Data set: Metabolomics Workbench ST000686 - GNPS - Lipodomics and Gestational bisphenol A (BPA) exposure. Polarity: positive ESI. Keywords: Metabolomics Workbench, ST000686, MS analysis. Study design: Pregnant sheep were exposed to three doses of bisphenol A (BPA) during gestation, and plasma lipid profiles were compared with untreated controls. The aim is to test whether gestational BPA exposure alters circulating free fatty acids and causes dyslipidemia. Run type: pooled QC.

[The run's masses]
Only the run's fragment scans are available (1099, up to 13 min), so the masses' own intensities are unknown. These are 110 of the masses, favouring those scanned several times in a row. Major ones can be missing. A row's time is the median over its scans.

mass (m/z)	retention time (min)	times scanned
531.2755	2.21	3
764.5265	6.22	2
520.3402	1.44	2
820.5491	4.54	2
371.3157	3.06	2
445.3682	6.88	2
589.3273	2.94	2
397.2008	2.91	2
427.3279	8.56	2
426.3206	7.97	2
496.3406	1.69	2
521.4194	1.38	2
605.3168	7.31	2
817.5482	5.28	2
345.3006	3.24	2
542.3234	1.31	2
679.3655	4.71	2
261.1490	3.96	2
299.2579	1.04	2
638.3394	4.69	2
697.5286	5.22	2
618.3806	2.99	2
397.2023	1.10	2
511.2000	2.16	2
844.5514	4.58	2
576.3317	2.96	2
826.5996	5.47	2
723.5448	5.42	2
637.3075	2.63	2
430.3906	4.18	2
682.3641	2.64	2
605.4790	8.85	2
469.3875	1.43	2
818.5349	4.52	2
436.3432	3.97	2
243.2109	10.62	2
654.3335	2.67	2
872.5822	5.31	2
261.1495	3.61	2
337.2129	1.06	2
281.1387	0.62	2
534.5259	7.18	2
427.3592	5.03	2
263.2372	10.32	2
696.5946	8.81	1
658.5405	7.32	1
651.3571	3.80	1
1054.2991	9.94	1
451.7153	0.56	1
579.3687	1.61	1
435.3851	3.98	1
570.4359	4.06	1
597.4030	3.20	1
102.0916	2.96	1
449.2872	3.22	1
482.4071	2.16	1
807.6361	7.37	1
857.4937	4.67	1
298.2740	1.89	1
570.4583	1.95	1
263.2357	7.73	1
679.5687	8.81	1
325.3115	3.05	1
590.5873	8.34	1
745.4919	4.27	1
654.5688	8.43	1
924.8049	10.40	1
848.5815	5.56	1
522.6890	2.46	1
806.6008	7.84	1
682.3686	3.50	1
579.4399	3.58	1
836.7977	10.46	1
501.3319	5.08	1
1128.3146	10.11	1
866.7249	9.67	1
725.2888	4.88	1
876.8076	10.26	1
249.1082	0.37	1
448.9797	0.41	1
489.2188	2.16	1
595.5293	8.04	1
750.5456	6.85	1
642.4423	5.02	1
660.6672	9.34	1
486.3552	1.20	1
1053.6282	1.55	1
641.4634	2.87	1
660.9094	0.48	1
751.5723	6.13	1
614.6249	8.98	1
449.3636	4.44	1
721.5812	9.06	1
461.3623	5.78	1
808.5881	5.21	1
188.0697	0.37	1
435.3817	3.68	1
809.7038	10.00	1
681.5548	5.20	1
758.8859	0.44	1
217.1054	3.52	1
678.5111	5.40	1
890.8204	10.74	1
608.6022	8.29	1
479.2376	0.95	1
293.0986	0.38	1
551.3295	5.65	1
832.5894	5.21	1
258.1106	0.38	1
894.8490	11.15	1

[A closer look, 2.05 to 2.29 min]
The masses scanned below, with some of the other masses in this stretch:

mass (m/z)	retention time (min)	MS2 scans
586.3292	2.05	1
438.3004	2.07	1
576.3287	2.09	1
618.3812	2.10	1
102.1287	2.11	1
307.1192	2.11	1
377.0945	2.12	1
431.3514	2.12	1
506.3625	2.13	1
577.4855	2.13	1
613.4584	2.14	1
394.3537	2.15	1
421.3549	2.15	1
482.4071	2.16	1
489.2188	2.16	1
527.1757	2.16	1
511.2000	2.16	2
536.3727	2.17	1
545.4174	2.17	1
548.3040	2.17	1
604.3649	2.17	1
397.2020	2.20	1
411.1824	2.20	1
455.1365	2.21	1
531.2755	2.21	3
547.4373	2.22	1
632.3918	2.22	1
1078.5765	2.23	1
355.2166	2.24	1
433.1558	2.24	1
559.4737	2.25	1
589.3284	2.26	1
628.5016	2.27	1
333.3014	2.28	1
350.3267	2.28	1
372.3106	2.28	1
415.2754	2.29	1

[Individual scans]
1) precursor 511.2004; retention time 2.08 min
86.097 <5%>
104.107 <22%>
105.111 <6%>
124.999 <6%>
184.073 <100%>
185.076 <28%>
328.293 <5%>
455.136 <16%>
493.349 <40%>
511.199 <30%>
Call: Precursor loses C4H8 to 455.136. Fragments with one fitting formula: 104.107 C5H14NO+. Formula: undetermined. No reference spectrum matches.

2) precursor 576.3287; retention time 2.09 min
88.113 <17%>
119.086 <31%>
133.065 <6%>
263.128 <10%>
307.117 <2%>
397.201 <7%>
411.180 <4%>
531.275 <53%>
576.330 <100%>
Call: Fragments with one fitting formula: 119.086 C9H11+, 88.113 C5H14N+. Formula: undetermined. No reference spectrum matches.

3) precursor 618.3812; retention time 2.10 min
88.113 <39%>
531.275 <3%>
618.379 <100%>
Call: Fragments with one fitting formula: 88.113 C5H14N+. Tentative formulas, best first: C38H52NO6+, score 0.15. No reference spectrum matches.

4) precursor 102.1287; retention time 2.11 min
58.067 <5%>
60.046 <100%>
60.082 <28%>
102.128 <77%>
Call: Best ion formula, uncertain: C6H16N+.

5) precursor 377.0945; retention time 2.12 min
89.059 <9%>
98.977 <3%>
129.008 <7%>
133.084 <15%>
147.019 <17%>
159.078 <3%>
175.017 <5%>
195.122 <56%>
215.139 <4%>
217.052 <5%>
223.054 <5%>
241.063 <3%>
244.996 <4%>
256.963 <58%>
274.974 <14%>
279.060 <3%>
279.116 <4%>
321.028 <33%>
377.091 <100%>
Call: Likely iron adduct ion: FeC17H23NO5+.

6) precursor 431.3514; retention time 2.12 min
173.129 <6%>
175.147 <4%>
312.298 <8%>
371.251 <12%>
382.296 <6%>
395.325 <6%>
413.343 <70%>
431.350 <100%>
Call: Tentative formulas, best first: C28H47O3+, score 0.79. If right, neutral C28H46O3, [M+H]+. Under C28H47O3+: assigned ions: 413.343 C28H45O2+, 175.147 C13H19+. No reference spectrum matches.

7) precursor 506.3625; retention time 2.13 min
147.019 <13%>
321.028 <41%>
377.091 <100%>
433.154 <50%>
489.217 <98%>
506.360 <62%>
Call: Best ion formula, uncertain: C26H53NO6P+. Some main peaks are unassigned, so the spectrum may be mixed.

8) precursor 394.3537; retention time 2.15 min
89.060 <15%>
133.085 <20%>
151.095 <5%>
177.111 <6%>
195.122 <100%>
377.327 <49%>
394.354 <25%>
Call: Likely formula C21H44O5 ([M+NH4]+, ion C21H48NO5+). Likely class: Organooxygen compounds.
Ranked candidates for C21H44O5 [M+NH4]+:
- 2-[2-[2-(2-tridecoxyethoxy)ethoxy]ethoxy]ethanol, CCCCCCCCCCCCCOCCOCCOCCOCCO (0.26)
- 2-[2-[2-[2-(11-methyldodecoxy)ethoxy]ethoxy]ethoxy]ethanol, CC(C)CCCCCCCCCCOCCOCCOCCOCCO (0.03)
- something else (0.71)
Assigned peaks:
- m/z 195.122 C8H19O5+
- m/z 377.327 C21H45O5+
- m/z 394.354 C21H48NO5+ precursor

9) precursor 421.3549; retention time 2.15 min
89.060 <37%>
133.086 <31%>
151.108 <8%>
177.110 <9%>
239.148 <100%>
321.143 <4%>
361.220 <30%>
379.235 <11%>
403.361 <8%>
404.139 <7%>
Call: Fragments with one fitting formula: 89.060 C4H9O2+. Tentative formulas, best first: C23H49O6+, score 0.22. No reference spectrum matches.

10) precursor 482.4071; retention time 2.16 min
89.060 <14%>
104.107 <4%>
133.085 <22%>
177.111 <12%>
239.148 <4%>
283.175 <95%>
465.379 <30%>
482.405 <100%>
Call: Likely formula C25H52O7 ([M+NH4]+, ion C25H56NO7+). Likely class: Organooxygen compounds.
Ranked candidates for C25H52O7 [M+NH4]+:
- CCCCCCCCCCCCCOCCOCCOCCOCCOCCOCCO (0.22)
- CCCCCCCCCCCC(C)OCCOCCOCCOCCOCCOCCO (in silico) (0.10)
- something else (0.68)
Assigned peaks:
- m/z 239.148 C10H23O6+
- m/z 283.175 C12H27O7+
- m/z 465.379 C25H53O7+
- m/z 482.405 C25H56NO7+ precursor

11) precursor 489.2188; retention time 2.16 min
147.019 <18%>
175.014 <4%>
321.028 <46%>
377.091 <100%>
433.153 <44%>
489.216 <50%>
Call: Best ion formula, uncertain: C23H39O7P2+. Another ion of the same compound would help confirm this.
Assigned peaks:
- m/z 175.014 C6H8O4P+
- m/z 321.028 C11H15O7P2+
- m/z 377.091 C15H23O7P2+
- m/z 433.153 C19H31O7P2+
- m/z 489.216 C23H39O7P2+ precursor

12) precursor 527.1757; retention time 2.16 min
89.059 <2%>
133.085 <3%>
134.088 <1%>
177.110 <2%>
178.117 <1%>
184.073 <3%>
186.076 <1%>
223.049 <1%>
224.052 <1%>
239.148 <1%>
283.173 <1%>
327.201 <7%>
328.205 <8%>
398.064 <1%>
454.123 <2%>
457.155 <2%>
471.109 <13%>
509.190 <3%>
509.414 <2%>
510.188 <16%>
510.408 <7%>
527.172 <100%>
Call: Precursor loses C4H8 to 471.109. Fragments with one fitting formula: 89.059 C4H9O2+. Formula: undetermined. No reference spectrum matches.

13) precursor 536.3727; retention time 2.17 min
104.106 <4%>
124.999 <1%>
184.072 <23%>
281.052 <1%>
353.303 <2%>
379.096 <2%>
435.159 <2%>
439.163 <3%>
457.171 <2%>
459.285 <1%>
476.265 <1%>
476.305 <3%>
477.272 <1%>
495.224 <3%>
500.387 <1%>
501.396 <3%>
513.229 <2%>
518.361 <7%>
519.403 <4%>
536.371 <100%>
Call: lysophosphatidylcholine; LPC 19:1; C27H54NO7P; [M+H]+. The chain is known only by its carbons and double bonds.
Assigned peaks:
- m/z 104.106 C5H14NO+
- m/z 124.999 C2H6O4P+
- m/z 184.072 C5H15NO4P+
- m/z 353.303 C22H41O3+
- m/z 459.285 C24H44O6P+
- m/z 518.361 C27H53NO6P+
- m/z 536.371 C27H55NO7P+ precursor

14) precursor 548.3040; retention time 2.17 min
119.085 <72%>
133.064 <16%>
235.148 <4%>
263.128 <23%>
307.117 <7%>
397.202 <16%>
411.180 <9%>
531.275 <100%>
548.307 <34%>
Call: Likely formula C33H38O6 ([M+NH4]+, ion C33H42NO6+).
Assigned peaks:
- m/z 119.085 C9H11+
- m/z 133.064 C9H9O+
- m/z 235.148 C18H19+
- m/z 263.128 C15H19O4+
- m/z 307.117 C16H19O6+
- m/z 397.202 C24H29O5+
- m/z 411.180 C24H27O6+
- m/z 531.275 C33H39O6+

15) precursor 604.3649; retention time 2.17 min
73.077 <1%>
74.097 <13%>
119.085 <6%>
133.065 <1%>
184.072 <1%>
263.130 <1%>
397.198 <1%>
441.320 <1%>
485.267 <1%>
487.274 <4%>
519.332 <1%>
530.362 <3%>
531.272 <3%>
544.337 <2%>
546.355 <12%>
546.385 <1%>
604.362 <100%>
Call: Precursor loses C2H2O3 to 530.362. Fragments with one fitting formula: 119.085 C9H11+, 74.097 C4H12N+. Tentative formulas, best first: C37H50NO6+, score 0.35; C30H55NO9P+, score 0.13. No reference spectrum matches.

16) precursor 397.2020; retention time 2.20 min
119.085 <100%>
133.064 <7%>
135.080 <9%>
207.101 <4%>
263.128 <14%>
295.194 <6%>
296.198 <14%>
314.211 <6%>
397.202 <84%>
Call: The ion is C24H29O5+.
Ranked candidates for C24H30O6 [M+H-H2O]+:
- Dimethyldibenzylidene sorbitol, Cc1ccc(C2OC3COC(c4ccc(C)c(C)c4)OC3C(C(O)CO)O2)cc1C (0.21)
- Cc1ccc(C)c(C2OC3COC(c4cc(C)ccc4C)OC3C(C(O)CO)O2)c1 (0.04)
- something else (0.75)
Assigned peaks:
- m/z 119.085 C9H11+
- m/z 133.064 C9H9O+
- m/z 135.080 C9H11O+
- m/z 207.101 C12H15O3+
- m/z 263.128 C15H19O4+
- m/z 397.202 C24H29O5+ precursor

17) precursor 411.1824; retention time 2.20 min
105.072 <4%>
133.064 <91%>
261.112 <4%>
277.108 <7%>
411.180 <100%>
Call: Best ion formula, uncertain: C24H27O6+.
Ranked candidates for C24H26O6 [M+H]+:
- CCc1ccc(C(=O)OC2COC3C(OC(=O)c4ccc(CC)cc4)COC23)cc1 (0.05)
- Cc1cc(C)cc(C(=O)OC2COC3C2OC2OC(c4cc(C)cc(C)c4)OC23)c1 (in silico) (0.04)
- Cc1cc(C)cc(C(=O)OC2COC3C(OC(=O)c4cc(C)cc(C)c4)COC23)c1 (in silico) (0.03)
- something else (0.88)
Assigned peaks:
- m/z 133.064 C9H9O+
- m/z 261.112 C15H17O4+
- m/z 277.108 C15H17O5+
- m/z 411.180 C24H27O6+ precursor

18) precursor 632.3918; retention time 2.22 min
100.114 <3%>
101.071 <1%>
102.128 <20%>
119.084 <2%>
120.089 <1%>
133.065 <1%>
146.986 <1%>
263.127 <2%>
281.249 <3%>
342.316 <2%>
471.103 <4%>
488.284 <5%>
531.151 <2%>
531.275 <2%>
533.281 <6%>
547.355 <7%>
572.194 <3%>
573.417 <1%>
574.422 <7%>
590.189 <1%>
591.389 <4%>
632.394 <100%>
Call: Fragments with one fitting formula: 102.128 C6H16N+, 101.071 C4H9N2O+. Formula: undetermined. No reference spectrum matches.

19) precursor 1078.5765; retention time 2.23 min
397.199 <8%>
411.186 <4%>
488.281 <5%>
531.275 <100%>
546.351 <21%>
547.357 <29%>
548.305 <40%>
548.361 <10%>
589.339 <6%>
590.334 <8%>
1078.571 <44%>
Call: Elutes with scan 14, and the two masses fit one molecule, C33H38O6, as [M+NH4]+ there and [2M+NH4]+ here. The ion is then C66H80NO12+.

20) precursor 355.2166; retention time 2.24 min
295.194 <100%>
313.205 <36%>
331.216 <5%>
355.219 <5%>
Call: Precursor loses C2H2O to 313.205, C2H4O2 to 295.194. Formula: undetermined. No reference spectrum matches.

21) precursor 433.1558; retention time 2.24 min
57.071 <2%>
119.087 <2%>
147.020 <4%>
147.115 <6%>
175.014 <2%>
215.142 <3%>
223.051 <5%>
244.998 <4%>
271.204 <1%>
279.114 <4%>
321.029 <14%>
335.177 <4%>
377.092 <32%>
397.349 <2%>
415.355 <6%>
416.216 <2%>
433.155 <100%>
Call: Precursor loses C4H8 to 377.092, H3PO4 to 335.177. Formula: undetermined. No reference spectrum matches.

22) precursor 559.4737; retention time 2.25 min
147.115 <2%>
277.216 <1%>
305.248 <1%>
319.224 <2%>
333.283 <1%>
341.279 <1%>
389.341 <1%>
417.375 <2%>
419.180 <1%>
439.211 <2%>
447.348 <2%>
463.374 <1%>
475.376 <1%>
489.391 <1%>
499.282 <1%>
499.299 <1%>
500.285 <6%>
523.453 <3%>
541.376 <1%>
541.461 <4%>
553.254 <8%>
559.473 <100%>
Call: Best ion formula, uncertain: C36H63O4+.

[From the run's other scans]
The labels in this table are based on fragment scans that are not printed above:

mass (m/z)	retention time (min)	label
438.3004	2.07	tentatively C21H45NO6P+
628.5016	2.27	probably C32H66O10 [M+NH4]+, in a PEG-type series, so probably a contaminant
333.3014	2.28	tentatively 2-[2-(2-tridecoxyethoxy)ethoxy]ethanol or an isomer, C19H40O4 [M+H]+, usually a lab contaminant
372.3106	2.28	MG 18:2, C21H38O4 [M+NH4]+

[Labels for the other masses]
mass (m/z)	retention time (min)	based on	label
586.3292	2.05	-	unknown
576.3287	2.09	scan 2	unknown
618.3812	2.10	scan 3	unknown
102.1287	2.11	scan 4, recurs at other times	tentatively C6H16N+ (perhaps background, or a peak's tail)
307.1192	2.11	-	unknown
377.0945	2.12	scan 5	probably an iron adduct ion
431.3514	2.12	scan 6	unknown
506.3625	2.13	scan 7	tentatively C26H53NO6P+ (the spectrum may be mixed)
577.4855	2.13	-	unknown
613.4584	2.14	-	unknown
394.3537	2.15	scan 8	probably C21H44O5 [M+NH4]+
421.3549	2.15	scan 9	unknown
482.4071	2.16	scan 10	probably C25H52O7 [M+NH4]+
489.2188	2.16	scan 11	tentatively C23H39O7P2+
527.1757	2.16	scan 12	unknown
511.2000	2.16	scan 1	unknown
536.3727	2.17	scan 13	LPC 19:1, C27H54NO7P [M+H]+
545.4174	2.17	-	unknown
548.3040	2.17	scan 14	probably C33H38O6 [M+NH4]+
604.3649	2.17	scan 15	unknown
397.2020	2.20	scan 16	C24H29O5+
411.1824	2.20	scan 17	tentatively C24H27O6+
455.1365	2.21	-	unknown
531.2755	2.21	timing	probably [M+H]+ of the molecule that gives 548.3040 (C33H38O6)
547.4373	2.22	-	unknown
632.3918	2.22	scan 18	unknown
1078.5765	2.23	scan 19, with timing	probably [2M+NH4]+ of the molecule that gives 548.3040 (C33H38O6)
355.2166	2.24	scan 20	unknown
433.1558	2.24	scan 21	unknown
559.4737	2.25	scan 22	tentatively C36H63O4+
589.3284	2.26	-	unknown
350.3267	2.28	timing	probably [M+NH4]+ of the molecule that gives 333.3014 (tentatively 2-[2-(2-tridecoxyethoxy)ethoxy]ethanol or an isomer), usually a lab contaminant
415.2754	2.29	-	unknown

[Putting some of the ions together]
- At 2.17 min, 3 masses probably come from one molecule, C33H38O6: 548.3040 [M+NH4]+, 531.2755 [M+H]+ and 1078.5765 [2M+NH4]+.
- At 2.28 min, 2 masses probably come from one molecule, tentatively 2-[2-(2-tridecoxyethoxy)ethoxy]ethanol or an isomer (C19H40O4), usually a lab contaminant: 333.3014 [M+H]+ and 350.3267 [M+NH4]+.